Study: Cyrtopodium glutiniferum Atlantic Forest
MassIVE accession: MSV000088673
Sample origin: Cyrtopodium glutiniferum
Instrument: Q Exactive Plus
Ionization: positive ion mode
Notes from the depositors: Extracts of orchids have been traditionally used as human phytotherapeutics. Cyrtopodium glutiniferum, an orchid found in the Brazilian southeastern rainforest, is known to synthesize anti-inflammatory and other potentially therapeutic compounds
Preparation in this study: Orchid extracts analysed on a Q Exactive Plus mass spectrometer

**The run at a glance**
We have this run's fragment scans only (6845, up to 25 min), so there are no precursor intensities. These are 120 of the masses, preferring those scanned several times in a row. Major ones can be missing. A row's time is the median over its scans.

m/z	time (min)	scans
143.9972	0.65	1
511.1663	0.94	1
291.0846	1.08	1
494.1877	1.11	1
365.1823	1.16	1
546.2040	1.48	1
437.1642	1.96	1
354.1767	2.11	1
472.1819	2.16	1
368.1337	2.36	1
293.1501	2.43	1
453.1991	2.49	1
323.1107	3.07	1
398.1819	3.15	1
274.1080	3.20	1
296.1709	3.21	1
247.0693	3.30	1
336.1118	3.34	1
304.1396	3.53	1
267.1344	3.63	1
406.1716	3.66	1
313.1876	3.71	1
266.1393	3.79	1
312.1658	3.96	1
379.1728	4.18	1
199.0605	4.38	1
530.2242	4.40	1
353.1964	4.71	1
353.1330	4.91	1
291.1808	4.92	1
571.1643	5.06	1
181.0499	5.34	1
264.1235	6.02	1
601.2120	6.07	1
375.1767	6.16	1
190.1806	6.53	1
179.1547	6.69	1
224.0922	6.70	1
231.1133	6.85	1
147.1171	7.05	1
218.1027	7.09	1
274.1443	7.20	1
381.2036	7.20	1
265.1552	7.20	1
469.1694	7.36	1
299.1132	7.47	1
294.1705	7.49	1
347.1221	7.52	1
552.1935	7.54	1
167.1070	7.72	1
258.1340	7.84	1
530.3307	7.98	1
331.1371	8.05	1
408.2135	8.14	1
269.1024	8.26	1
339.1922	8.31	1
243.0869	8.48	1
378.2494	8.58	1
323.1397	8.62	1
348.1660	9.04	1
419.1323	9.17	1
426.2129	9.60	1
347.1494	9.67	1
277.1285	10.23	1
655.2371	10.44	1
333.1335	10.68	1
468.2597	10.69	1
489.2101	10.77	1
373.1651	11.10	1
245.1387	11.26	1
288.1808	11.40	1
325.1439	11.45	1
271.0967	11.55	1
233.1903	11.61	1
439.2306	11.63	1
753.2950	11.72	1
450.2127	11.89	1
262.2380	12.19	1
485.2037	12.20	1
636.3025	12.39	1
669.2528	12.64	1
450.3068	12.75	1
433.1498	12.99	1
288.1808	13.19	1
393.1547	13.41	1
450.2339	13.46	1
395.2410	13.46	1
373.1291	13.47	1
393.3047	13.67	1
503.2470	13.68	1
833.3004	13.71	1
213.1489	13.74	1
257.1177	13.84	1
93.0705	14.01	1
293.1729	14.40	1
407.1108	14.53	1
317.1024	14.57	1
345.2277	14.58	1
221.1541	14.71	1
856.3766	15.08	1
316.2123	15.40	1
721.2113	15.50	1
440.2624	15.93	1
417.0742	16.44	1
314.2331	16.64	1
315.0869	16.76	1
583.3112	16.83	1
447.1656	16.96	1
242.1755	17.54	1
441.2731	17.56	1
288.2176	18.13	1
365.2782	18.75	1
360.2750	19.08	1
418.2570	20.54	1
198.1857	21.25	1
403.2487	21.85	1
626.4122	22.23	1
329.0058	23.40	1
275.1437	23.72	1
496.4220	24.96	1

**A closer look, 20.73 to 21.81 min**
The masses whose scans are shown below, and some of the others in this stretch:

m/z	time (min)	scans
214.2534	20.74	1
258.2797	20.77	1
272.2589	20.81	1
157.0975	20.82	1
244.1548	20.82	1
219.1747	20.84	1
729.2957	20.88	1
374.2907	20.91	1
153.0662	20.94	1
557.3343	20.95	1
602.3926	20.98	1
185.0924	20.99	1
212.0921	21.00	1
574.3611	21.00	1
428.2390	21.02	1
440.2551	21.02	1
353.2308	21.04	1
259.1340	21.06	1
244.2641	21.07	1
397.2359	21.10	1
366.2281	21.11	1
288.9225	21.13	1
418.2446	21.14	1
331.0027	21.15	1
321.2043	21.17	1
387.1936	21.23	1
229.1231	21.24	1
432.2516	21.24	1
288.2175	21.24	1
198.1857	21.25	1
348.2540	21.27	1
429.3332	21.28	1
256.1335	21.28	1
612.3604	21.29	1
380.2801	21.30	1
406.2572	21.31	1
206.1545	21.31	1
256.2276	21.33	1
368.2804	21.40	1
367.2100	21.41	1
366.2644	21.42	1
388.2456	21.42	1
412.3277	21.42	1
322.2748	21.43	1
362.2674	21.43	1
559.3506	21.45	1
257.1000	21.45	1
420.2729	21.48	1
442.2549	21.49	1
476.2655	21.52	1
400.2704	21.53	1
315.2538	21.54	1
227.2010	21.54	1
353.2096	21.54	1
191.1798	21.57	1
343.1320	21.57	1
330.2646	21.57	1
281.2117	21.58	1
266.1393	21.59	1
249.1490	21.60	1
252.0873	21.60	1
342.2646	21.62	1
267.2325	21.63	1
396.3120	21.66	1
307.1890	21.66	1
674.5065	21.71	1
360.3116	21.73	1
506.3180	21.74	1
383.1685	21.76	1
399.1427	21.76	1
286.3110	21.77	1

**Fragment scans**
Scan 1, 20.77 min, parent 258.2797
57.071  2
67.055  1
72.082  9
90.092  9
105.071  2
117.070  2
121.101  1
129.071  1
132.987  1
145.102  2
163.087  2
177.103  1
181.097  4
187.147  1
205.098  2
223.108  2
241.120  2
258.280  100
The ion is C16H36NO+.

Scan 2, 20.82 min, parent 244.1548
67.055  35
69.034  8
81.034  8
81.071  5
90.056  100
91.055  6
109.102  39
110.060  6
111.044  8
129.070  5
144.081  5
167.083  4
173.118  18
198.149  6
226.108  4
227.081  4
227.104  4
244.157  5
The ion is C12H22NO4+. (p = 1.00).
Peak formulas, by exact mass:
  m/z 67.055 C5H7+ (C7H15NO4 lost)
  m/z 69.034 C4H5O+ (C8H17NO3 lost)
  m/z 81.034 C5H5O+ (C7H17NO3 lost)
  m/z 81.071 C6H9+ (C6H13NO4 lost)
  m/z 90.056 C3H8NO2+ (C9H14O2 lost)
  m/z 91.055 C7H7+
  m/z 109.102 C8H13+ (C4H9NO4 lost)
  m/z 110.060 C6H8NO+ (C6H14O3 lost)
  m/z 111.044 C6H7O2+ (C6H15NO2 lost)
  m/z 129.070 C10H9+
  m/z 144.081 C10H10N+
  m/z 173.118 C9H17O3+ (C3H5NO lost)
  m/z 198.149 C11H20NO2+ (CH2O2 lost)
  m/z 244.157 C12H22NO4+ (precursor)

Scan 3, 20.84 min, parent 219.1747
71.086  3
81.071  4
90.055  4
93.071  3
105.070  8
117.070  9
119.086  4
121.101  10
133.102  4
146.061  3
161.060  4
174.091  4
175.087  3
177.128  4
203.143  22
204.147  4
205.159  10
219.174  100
The ion is C15H23O+. (p = 1.00).
Peak formulas, by exact mass:
  m/z 71.086 C5H11+ (C10H12O lost)
  m/z 81.071 C6H9+ (C9H14O lost)
  m/z 93.071 C7H9+ (C8H14O lost)
  m/z 105.070 C8H9+ (C7H14O lost)
  m/z 117.070 C9H9+ (C6H14O lost)
  m/z 119.086 C9H11+ (C6H12O lost)
  m/z 121.101 C9H13+ (C6H10O lost)
  m/z 133.102 C10H13+ (C5H10O lost)
  m/z 177.128 C12H17O+ (C3H6 lost)
  m/z 203.143 C14H19O+ (CH4 lost)
  m/z 205.159 C14H21O+ (CH2 lost)
  m/z 219.174 C15H23O+ (precursor)
Possible structures for C15H24O2 [M+H-H2O]+ (probability):
  3,5-Di-tert-butyl-4-hydroxybenzyl alcohol, CC(C)(C)c1cc(CO)cc(C(C)(C)C)c1O 0.07
  2,6-di-tert-butyl-4-methoxyphenol, COc1cc(C(C)(C)C)c(O)c(C(C)(C)C)c1 0.04
  something else 0.89

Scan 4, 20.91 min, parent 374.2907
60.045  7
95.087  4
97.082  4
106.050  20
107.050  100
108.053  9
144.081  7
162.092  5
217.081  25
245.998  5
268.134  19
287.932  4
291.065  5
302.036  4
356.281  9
Ion C20H40NO5+, likely [M+H]+ of C20H39NO5; structure open. (p = 0.95).
Peak formulas, by exact mass:
  m/z 60.045 C2H6NO+
  m/z 106.050 C3H8NO3+
  m/z 107.050 C7H7O+
  m/z 144.081 C10H10N+
  m/z 162.092 C10H12NO+
  m/z 356.281 C20H38NO4+ (H2O lost)
Possible structures for C20H39NO5 [M+H]+ (probability):
  CCCCCCCCCCCCCCC(O)CC(=O)NC(CO)C(=O)O (in silico) 0.07
  something else 0.93

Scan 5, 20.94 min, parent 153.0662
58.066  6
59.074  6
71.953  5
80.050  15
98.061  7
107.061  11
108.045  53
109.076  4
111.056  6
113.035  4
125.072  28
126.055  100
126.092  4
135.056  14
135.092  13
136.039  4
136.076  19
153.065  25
The ion is C7H9N2O2+. (p = 0.99).
Peak formulas, by exact mass:
  m/z 80.050 C5H6N+ (C2H3NO2 lost)
  m/z 98.061 C5H8NO+ (C2HNO lost)
  m/z 107.061 C6H7N2+ (CH2O2 lost)
  m/z 108.045 C6H6NO+ (CH3NO lost)
  m/z 109.076 C6H9N2+ (CO2 lost)
  m/z 111.056 C5H7N2O+ (C2H2O lost)
  m/z 125.072 C6H9N2O+ (CO lost)
  m/z 126.055 C6H8NO2+ (HCN lost)
  m/z 135.056 C7H7N2O+ (H2O lost)
  m/z 153.065 C7H9N2O2+ (precursor)

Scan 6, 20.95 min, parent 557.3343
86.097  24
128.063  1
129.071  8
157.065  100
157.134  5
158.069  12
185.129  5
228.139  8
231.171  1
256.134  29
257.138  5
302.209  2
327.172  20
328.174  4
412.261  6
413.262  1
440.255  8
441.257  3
Ion C30H45N4O6+, likely [M+H]+ of C30H44N4O6; structure open. (p = 0.95).
Peak formulas, by exact mass:
  m/z 86.097 C5H12N+
  m/z 129.071 C10H9+
  m/z 157.065 C11H9O+
  m/z 157.134 C8H17N2O+
  m/z 185.129 C9H17N2O2+
  m/z 256.134 C16H18NO2+
  m/z 327.172 C19H23N2O3+
  m/z 412.261 C24H34N3O3+ (C6H11NO3 lost)

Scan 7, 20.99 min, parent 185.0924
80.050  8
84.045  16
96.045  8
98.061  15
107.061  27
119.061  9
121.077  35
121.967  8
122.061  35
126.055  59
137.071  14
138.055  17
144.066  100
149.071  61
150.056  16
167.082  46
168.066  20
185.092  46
The ion is C8H13N2O3+. (p = 0.99).
Peak formulas, by exact mass:
  m/z 80.050 C5H6N+ (C3H7NO3 lost)
  m/z 84.045 C4H6NO+ (C4H7NO2 lost)
  m/z 96.045 C5H6NO+ (C3H7NO2 lost)
  m/z 98.061 C5H8NO+ (C3H5NO2 lost)
  m/z 107.061 C6H7N2+ (C2H6O3 lost)
  m/z 119.061 C7H7N2+
  m/z 121.077 C7H9N2+ (CH2O2 + H2O lost)
  m/z 122.061 C7H8NO+ (CH5NO2 lost)
  m/z 126.055 C6H8NO2+ (C2H5NO lost)
  m/z 137.071 C7H9N2O+ (CH4O2 lost)
  m/z 138.055 C7H8NO2+ (CH5NO lost)
  m/z 144.066 C6H10NO3+ (C2H3N lost)
  m/z 149.071 C8H9N2O+ (2 H2O lost)
  m/z 150.056 C8H8NO2+ (H2O + NH3 lost)
  m/z 167.082 C8H11N2O2+ (H2O lost)
  m/z 168.066 C8H10NO3+ (NH3 lost)
  m/z 185.092 C8H13N2O3+ (precursor)

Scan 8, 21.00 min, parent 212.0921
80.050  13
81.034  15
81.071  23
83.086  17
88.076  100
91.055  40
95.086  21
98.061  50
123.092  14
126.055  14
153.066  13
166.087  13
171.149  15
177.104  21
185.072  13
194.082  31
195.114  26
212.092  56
The ion is C10H14NO4+. (p = 0.99).
Peak formulas, by exact mass:
  m/z 80.050 C5H6N+ (C5H8O4 lost)
  m/z 81.034 C5H5O+ (C5H9NO3 lost)
  m/z 81.071 C6H9+ (C4H5NO4 lost)
  m/z 83.086 C6H11+ (C4H3NO4 lost)
  m/z 88.076 C4H10NO+ (C6H4O3 lost)
  m/z 91.055 C7H7+ (C3H7NO4 lost)
  m/z 95.086 C7H11+ (C3H3NO4 lost)
  m/z 98.061 C5H8NO+ (C5H6O3 lost)
  m/z 126.055 C6H8NO2+ (C4H6O2 lost)
  m/z 166.087 C9H12NO2+ (CH2O2 lost)
  m/z 194.082 C10H12NO3+ (H2O lost)
  m/z 212.092 C10H14NO4+ (precursor)

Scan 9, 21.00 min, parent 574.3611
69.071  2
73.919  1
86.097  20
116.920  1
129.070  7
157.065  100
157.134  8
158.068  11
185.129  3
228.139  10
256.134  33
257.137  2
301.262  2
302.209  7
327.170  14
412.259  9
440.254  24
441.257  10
Elutes with scan 6, and the two masses fit one molecule, C30H44N4O6, as [M+H]+ there and [M+NH4]+ here. [M+NH4]+ of C30H44N4O6; a weak lead is Turnagainolide B, CCC(C)C1NC(=O)C(C)NC(=O)C(C(C)C)NC(=O)CC(C=Cc2ccccc2)OC(=O)C(C(C)C)NC1=O or something close to it. (p = 0.52).
Peak formulas, by exact mass:
  m/z 86.097 C5H12N+
  m/z 129.070 C10H9+
  m/z 157.065 C11H9O+
  m/z 157.134 C8H17N2O+
  m/z 228.139 C15H18NO+
  m/z 302.209 C14H28N3O4+

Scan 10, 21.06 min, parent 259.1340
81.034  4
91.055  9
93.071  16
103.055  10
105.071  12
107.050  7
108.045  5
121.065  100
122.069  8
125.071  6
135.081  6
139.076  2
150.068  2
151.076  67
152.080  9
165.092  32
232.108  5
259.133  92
Ion C16H19O3+, likely [M+H]+ of C16H18O3; structure open. (p = 0.99).
Peak formulas, by exact mass:
  m/z 91.055 C7H7+ (C9H12O3 lost)
  m/z 93.071 C7H9+ (C9H10O3 lost)
  m/z 103.055 C8H7+ (C8H12O3 lost)
  m/z 105.071 C8H9+ (C8H10O3 lost)
  m/z 107.050 C7H7O+ (C9H12O2 lost)
  m/z 121.065 C8H9O+ (C8H10O2 lost)
  m/z 135.081 C9H11O+ (C7H8O2 lost)
  m/z 151.076 C9H11O2+ (C7H8O lost)
  m/z 165.092 C10H13O2+ (C6H6O lost)
  m/z 259.133 C16H19O3+ (precursor)

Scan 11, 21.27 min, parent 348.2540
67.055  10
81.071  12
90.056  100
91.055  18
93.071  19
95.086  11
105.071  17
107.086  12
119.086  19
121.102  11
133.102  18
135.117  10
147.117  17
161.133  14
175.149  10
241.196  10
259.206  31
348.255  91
The ion is C21H34NO3+. (p = 1.00).
Peak formulas, by exact mass:
  m/z 67.055 C5H7+
  m/z 81.071 C6H9+
  m/z 90.056 C3H8NO2+
  m/z 91.055 C7H7+
  m/z 93.071 C7H9+
  m/z 95.086 C7H11+
  m/z 105.071 C8H9+
  m/z 107.086 C8H11+
  m/z 119.086 C9H11+
  m/z 121.102 C9H13+
  m/z 133.102 C10H13+
  m/z 135.117 C10H15+
  m/z 147.117 C11H15+
  m/z 161.133 C12H17+ (C9H17NO3 lost)
  m/z 175.149 C13H19+ (C8H15NO3 lost)
  m/z 241.196 C18H25+ (C3H9NO3 lost)
  m/z 259.206 C18H27O+ (C3H7NO2 lost)
  m/z 348.255 C21H34NO3+ (precursor)

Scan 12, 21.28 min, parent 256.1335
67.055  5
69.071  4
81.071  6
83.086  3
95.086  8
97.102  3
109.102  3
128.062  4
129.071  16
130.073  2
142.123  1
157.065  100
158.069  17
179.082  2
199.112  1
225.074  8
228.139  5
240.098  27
The ion is C16H18NO2+. (p = 0.98).
Peak formulas, by exact mass:
  m/z 67.055 C5H7+ (C11H11NO2 lost)
  m/z 81.071 C6H9+ (C10H9NO2 lost)
  m/z 95.086 C7H11+ (C9H7NO2 lost)
  m/z 129.071 C10H9+ (C6H9NO2 lost)
  m/z 157.065 C11H9O+ (C5H9NO lost)
  m/z 228.139 C15H18NO+ (CO lost)

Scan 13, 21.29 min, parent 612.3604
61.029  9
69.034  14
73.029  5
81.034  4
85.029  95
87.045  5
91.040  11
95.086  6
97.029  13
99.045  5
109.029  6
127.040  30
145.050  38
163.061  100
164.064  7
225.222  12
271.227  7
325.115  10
Ion C28H54NO13+, likely [M+NH4]+ of C28H50O13; structure open. (p = 0.96).
Peak formulas, by exact mass:
  m/z 61.029 C2H5O2+
  m/z 69.034 C4H5O+
  m/z 73.029 C3H5O2+
  m/z 81.034 C5H5O+
  m/z 85.029 C4H5O2+
  m/z 87.045 C4H7O2+
  m/z 91.040 C3H7O3+
  m/z 95.086 C7H11+
  m/z 97.029 C5H5O2+
  m/z 99.045 C5H7O2+
  m/z 109.029 C6H5O2+
  m/z 127.040 C6H7O3+
  m/z 145.050 C6H9O4+
  m/z 163.061 C6H11O5+
  m/z 225.222 C15H29O+
  m/z 325.115 C12H21O10+

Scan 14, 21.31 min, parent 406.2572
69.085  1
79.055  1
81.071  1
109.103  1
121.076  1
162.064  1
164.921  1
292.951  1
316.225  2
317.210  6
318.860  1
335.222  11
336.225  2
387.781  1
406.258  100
Ion C21H37NNaO5+, likely [M+Na]+ of C21H37NO5; structure open. This scan alone may not settle the call. (p = 0.84).
Peak formulas, by exact mass:
  m/z 79.055 C6H7+
  m/z 81.071 C6H9+
  m/z 109.103 C8H13+
  m/z 316.225 C18H31NNaO2+ (C3H6O3 lost)
  m/z 317.210 C18H30NaO3+ (C3H7NO2 lost)
  m/z 335.222 C18H32NaO4+ (C3H5NO lost)
  m/z 406.258 C21H37NNaO5+ (precursor)

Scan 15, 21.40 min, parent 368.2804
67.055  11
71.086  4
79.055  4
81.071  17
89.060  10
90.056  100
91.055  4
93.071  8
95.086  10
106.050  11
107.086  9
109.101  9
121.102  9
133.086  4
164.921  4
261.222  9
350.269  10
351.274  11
The ion is C21H38NO4+. (p = 1.00).
Peak formulas, by exact mass:
  m/z 67.055 C5H7+
  m/z 79.055 C6H7+
  m/z 81.071 C6H9+
  m/z 90.056 C3H8NO2+
  m/z 93.071 C7H9+
  m/z 95.086 C7H11+
  m/z 106.050 C3H8NO3+
  m/z 107.086 C8H11+
  m/z 109.101 C8H13+
  m/z 121.102 C9H13+
  m/z 261.222 C18H29O+ (C3H9NO3 lost)

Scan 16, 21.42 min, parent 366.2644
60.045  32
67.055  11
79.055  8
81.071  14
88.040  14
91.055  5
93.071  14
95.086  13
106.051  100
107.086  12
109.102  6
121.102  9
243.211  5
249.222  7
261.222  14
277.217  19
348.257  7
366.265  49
Ion C21H36NO4+, likely [M+H]+ of C21H35NO4; structure open. (p = 0.96).
Peak formulas, by exact mass:
  m/z 60.045 C2H6NO+
  m/z 67.055 C5H7+
  m/z 79.055 C6H7+
  m/z 81.071 C6H9+
  m/z 88.040 C3H6NO2+
  m/z 91.055 C7H7+
  m/z 93.071 C7H9+
  m/z 95.086 C7H11+
  m/z 106.051 C3H8NO3+
  m/z 107.086 C8H11+
  m/z 109.102 C8H13+
  m/z 121.102 C9H13+
  m/z 243.211 C18H27+ (C3H9NO4 lost)
  m/z 249.222 C17H29O+ (C4H7NO3 lost)
  m/z 261.222 C18H29O+ (C3H7NO3 lost)
  m/z 277.217 C18H29O2+ (C3H7NO2 lost)
  m/z 366.265 C21H36NO4+ (precursor)

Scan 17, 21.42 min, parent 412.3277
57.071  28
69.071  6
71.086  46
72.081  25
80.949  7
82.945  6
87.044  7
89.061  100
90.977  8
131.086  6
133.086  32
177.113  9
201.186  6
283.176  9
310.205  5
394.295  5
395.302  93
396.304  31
The ion is C20H46NO7+. (p = 1.00). Likely class: Organooxygen compounds.
Peak formulas, by exact mass:
  m/z 57.071 C4H9+
  m/z 69.071 C5H9+
  m/z 71.086 C5H11+
  m/z 87.044 C4H7O2+
  m/z 89.061 C4H9O2+
  m/z 131.086 C10H11+
  m/z 133.086 C6H13O3+
  m/z 177.113 C8H17O4+
  m/z 201.186 C12H25O2+
  m/z 283.176 C12H27O7+ (C8H19N lost)
  m/z 395.302 C20H43O7+ (NH3 lost)

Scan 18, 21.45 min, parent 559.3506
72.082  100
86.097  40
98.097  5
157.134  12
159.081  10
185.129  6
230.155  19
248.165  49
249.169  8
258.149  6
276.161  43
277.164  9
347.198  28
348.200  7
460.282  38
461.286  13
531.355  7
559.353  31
Ion C30H47N4O6+, likely [M+H]+ of C30H46N4O6; structure open. (p = 0.98).
Peak formulas, by exact mass:
  m/z 72.082 C4H10N+
  m/z 86.097 C5H12N+
  m/z 98.097 C6H12N+
  m/z 157.134 C8H17N2O+
  m/z 159.081 C11H11O+
  m/z 185.129 C9H17N2O2+
  m/z 230.155 C15H20NO+
  m/z 248.165 C15H22NO2+
  m/z 258.149 C16H20NO2+
  m/z 276.161 C16H22NO3+
  m/z 347.198 C19H27N2O4+
  m/z 460.282 C25H38N3O5+ (C5H9NO lost)
  m/z 559.353 C30H47N4O6+ (precursor)

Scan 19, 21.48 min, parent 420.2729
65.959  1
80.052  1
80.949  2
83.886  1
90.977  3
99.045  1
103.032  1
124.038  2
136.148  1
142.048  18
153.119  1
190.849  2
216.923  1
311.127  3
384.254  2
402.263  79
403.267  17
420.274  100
Ion C22H39NNaO5+, likely [M+Na]+ of C22H39NO5; structure open. (p = 0.97).
Peak formulas, by exact mass:
  m/z 142.048 C4H9NNaO3+
  m/z 402.263 C22H37NNaO4+ (H2O lost)
  m/z 420.274 C22H39NNaO5+ (precursor)

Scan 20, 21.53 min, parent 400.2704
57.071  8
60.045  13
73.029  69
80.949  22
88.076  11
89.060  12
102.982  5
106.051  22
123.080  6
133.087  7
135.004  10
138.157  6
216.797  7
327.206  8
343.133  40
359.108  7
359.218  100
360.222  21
Best ion formula, uncertain: C21H38NO6+. Much of the strong signal is not assigned to this ion.

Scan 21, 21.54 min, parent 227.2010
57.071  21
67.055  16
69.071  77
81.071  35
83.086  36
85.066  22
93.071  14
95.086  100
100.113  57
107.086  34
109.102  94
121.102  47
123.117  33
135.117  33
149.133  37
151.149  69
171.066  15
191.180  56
Ion C14H27O2+, likely [M+H]+ of C14H26O2; structure open. (p = 0.93).
Peak formulas, by exact mass:
  m/z 57.071 C4H9+ (C10H18O2 lost)
  m/z 67.055 C5H7+ (C9H20O2 lost)
  m/z 69.071 C5H9+ (C9H18O2 lost)
  m/z 81.071 C6H9+ (C8H18O2 lost)
  m/z 83.086 C6H11+ (C8H16O2 lost)
  m/z 85.066 C5H9O+ (C9H18O lost)
  m/z 93.071 C7H9+
  m/z 95.086 C7H11+ (C7H16O2 lost)
  m/z 107.086 C8H11+
  m/z 109.102 C8H13+ (C6H14O2 lost)
  m/z 121.102 C9H13+
  m/z 123.117 C9H15+ (C5H12O2 lost)
  m/z 149.133 C11H17+
  m/z 151.149 C11H19+ (C3H8O2 lost)
  m/z 191.180 C14H23+ (2 H2O lost)

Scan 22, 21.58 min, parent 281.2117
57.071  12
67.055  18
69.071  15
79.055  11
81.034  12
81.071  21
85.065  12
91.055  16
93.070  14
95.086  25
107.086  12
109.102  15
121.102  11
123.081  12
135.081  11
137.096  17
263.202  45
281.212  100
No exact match. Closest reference: FA 18:3;O ([M+H]+ 295.2268), shifted by -14.0157 (-CH2). (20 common, 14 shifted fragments) Likely C17H28O3, observed as [M+H]+. Likely change: one CH2 fewer (demethylated form or lower homolog). The scaffold is a hypothesis.
Peak formulas, by exact mass:
  m/z 57.071 C4H9+
  m/z 67.055 C5H7+
  m/z 69.071 C5H9+
  m/z 79.055 C6H7+
  m/z 81.034 C5H5O+
  m/z 81.071 C6H9+
  m/z 85.065 C5H9O+ (C12H20O2 lost)
  m/z 91.055 C7H7+ (C10H22O3 lost)
  m/z 93.070 C7H9+ (C10H20O3 lost)
  m/z 95.086 C7H11+ (C10H18O3 lost)
  m/z 107.086 C8H11+ (C9H18O3 lost)
  m/z 109.102 C8H13+ (C9H16O3 lost)
  m/z 121.102 C9H13+ (C8H16O3 lost)
  m/z 123.081 C8H11O+ (C9H18O2 lost)
  m/z 137.096 C9H13O+ (C8H16O2 lost)
  m/z 263.202 C17H27O2+ (H2O lost)
  m/z 281.212 C17H29O3+ (precursor)

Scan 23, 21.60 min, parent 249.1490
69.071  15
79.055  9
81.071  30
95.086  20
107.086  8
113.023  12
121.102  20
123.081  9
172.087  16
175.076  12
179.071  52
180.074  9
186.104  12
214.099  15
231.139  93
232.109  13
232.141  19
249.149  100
The ion is C15H21O3+. (p = 1.00).
Peak formulas, by exact mass:
  m/z 69.071 C5H9+ (C10H12O3 lost)
  m/z 79.055 C6H7+ (C9H14O3 lost)
  m/z 81.071 C6H9+ (C9H12O3 lost)
  m/z 95.086 C7H11+ (C8H10O3 lost)
  m/z 107.086 C8H11+ (C7H10O3 lost)
  m/z 113.023 C5H5O3+ (C10H16 lost)
  m/z 121.102 C9H13+ (C6H8O3 lost)
  m/z 123.081 C8H11O+ (C7H10O2 lost)
  m/z 175.076 C11H11O2+ (C4H10O lost)
  m/z 179.071 C10H11O3+ (C5H10 lost)
  m/z 186.104 C13H14O+•
  m/z 231.139 C15H19O2+ (H2O lost)
  m/z 249.149 C15H21O3+ (precursor)

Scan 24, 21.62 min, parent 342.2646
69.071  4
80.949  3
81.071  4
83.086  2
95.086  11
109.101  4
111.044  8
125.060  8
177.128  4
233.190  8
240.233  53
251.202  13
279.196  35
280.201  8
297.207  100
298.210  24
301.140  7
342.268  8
The ion is C19H36NO4+. (p = 1.00).
Peak formulas, by exact mass:
  m/z 95.086 C7H11+
  m/z 111.044 C6H7O2+
  m/z 125.060 C7H9O2+
  m/z 240.233 C15H30NO+ (C4H6O3 lost)
  m/z 251.202 C16H27O2+ (C3H9NO2 lost)
  m/z 279.196 C17H27O3+
  m/z 297.207 C17H29O4+ (C2H7N lost)
  m/z 342.268 C19H36NO4+ (precursor)

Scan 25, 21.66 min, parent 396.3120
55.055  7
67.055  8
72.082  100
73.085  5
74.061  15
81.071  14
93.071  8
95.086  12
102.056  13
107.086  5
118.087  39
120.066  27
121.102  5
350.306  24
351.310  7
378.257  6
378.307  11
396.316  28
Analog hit: FA 15:2 amide of valine | [M+H]+ | delta +58.0419 | +C3H6O. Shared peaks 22, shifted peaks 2. Likely C23H41NO4, observed as [M+H]+. The link is tentative.
Peak formulas, by exact mass:
  m/z 55.055 C4H7+
  m/z 67.055 C5H7+
  m/z 72.082 C4H10N+
  m/z 74.061 C3H8NO+
  m/z 81.071 C6H9+
  m/z 93.071 C7H9+
  m/z 95.086 C7H11+
  m/z 102.056 C4H8NO2+
  m/z 107.086 C8H11+
  m/z 118.087 C5H12NO2+
  m/z 120.066 C4H10NO3+
  m/z 121.102 C9H13+
  m/z 350.306 C22H40NO2+ (CH2O2 lost)
  m/z 396.316 C23H42NO4+ (precursor)

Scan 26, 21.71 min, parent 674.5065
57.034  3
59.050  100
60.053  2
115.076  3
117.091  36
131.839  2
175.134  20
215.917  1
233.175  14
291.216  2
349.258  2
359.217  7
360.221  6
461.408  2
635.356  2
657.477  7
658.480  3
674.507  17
[M+NH4]+ of C33H68O12: PPG (11), CC(O)COC(C)COC(C)COC(C)COC(C)COC(C)COC(C)COC(C)COC(C)COC(C)COC(C)CO. (p = 0.92).
Peak formulas, by exact mass:
  m/z 59.050 C3H7O+
  m/z 117.091 C6H13O2+
  m/z 175.134 C9H19O3+
  m/z 674.507 C33H72NO12+ (precursor)
Possible structures for C33H68O12 [M+NH4]+ (probability):
  PPG (11), CC(O)COC(C)COC(C)COC(C)COC(C)COC(C)COC(C)COC(C)COC(C)COC(C)COC(C)CO 0.92
  something else 0.08

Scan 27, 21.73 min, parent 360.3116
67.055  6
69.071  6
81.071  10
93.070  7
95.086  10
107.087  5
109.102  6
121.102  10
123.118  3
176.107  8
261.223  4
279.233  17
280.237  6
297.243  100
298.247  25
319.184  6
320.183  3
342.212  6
Ion C20H42NO4+, likely [M+NH4]+ of C20H38O4; structure open. (p = 0.95).
Peak formulas, by exact mass:
  m/z 67.055 C5H7+
  m/z 69.071 C5H9+
  m/z 81.071 C6H9+
  m/z 93.070 C7H9+
  m/z 95.086 C7H11+
  m/z 107.087 C8H11+
  m/z 109.102 C8H13+
  m/z 121.102 C9H13+
  m/z 279.233 C18H31O2+
  m/z 297.243 C18H33O3+

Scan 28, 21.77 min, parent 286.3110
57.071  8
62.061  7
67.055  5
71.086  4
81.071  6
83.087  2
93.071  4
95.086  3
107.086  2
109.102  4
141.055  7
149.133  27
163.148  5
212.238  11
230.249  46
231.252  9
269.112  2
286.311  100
The ion is C18H40NO+. (p = 0.99).
Peak formulas, by exact mass:
  m/z 57.071 C4H9+
  m/z 62.061 C2H8NO+
  m/z 67.055 C5H7+
  m/z 71.086 C5H11+
  m/z 81.071 C6H9+
  m/z 83.087 C6H11+
  m/z 95.086 C7H11+
  m/z 109.102 C8H13+
  m/z 212.238 C14H30N+ (C4H10O lost)
  m/z 230.249 C14H32NO+ (C4H8 lost)
  m/z 286.311 C18H40NO+ (precursor)

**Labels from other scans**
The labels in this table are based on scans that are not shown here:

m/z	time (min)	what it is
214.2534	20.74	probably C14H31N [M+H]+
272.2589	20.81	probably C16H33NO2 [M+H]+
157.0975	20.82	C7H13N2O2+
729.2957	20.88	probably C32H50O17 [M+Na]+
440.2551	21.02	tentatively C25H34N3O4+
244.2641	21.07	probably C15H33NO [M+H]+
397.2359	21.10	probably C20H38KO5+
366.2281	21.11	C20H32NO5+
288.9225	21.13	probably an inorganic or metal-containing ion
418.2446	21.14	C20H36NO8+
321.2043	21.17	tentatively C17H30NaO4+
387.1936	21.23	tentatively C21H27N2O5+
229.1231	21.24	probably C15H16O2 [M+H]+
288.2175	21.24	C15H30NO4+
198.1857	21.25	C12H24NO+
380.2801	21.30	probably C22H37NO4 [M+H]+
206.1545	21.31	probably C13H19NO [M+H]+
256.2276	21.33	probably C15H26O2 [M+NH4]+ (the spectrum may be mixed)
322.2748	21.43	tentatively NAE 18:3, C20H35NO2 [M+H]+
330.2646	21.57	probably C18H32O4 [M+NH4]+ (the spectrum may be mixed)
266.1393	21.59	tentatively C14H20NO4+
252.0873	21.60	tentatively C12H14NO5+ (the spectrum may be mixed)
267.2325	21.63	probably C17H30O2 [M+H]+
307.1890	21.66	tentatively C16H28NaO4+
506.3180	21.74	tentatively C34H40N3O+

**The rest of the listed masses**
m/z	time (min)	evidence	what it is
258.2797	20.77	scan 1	probably C16H36NO+
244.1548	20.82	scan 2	C12H22NO4+
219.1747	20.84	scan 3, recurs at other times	C15H23O+ (perhaps background, or a peak's tail)
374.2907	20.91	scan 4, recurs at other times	probably C20H39NO5 [M+H]+ (perhaps background, or a peak's tail)
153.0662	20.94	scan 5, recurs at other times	C7H9N2O2+ (perhaps background, or a peak's tail)
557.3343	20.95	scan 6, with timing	probably [M+H]+ of the molecule that gives 574.3611 (tentatively Turnagainolide B or an isomer)
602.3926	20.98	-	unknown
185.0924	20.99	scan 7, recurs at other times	C8H13N2O3+ (perhaps background, or a peak's tail)
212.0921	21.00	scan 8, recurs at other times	C10H14NO4+ (perhaps background, or a peak's tail)
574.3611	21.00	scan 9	tentatively Turnagainolide B or an isomer, C30H44N4O6 [M+NH4]+
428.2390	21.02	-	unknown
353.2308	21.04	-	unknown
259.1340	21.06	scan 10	probably C16H18O3 [M+H]+
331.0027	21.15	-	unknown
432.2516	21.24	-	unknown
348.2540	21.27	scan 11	C21H34NO3+
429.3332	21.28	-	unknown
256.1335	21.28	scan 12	C16H18NO2+
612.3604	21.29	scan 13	probably C28H50O13 [M+NH4]+
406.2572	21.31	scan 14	probably C21H37NO5 [M+Na]+
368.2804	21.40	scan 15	C21H38NO4+
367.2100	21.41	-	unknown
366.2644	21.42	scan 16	probably C21H35NO4 [M+H]+
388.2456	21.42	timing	probably [M+Na]+ of the molecule that gives 366.2644 (C21H35NO4)
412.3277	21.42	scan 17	C20H46NO7+
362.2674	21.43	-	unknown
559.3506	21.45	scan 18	probably C30H46N4O6 [M+H]+
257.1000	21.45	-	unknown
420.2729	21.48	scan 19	probably C22H39NO5 [M+Na]+
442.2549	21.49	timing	probably [M+2Na-H]+ of the molecule that gives 420.2729 (C22H39NO5)
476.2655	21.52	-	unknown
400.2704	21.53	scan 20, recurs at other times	tentatively C21H38NO6+ (the spectrum may be mixed) (perhaps background, or a peak's tail)
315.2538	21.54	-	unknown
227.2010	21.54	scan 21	probably C14H26O2 [M+H]+
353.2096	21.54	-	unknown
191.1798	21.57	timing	probably [M+H-2H2O]+ of the molecule that gives 227.2010 (C14H26O2)
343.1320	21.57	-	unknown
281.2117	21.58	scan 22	probably C17H28O3 [M+H]+
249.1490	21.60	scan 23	C15H21O3+
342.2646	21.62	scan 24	C19H36NO4+
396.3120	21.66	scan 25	probably C23H41NO4 [M+H]+
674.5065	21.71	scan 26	PPG (11), C33H68O12 [M+NH4]+, usually a lab contaminant
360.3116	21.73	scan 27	probably C20H38O4 [M+NH4]+
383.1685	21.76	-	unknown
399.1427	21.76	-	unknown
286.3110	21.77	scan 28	C18H40NO+

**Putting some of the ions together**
- At 21.00 min, 2 masses probably come from one molecule, tentatively Turnagainolide B or an isomer (C30H44N4O6): 574.3611 [M+NH4]+ and 557.3343 [M+H]+.
- At 21.42 min, 2 masses probably come from one molecule, C21H35NO4: 366.2644 [M+H]+ and 388.2456 [M+Na]+.
- At 21.48 min, 2 masses probably come from one molecule, C22H39NO5: 420.2729 [M+Na]+ and 442.2549 [M+2Na-H]+.
- At 21.54 min, 2 masses probably come from one molecule, C14H26O2: 227.2010 [M+H]+ and 191.1798 [M+H-2H2O]+.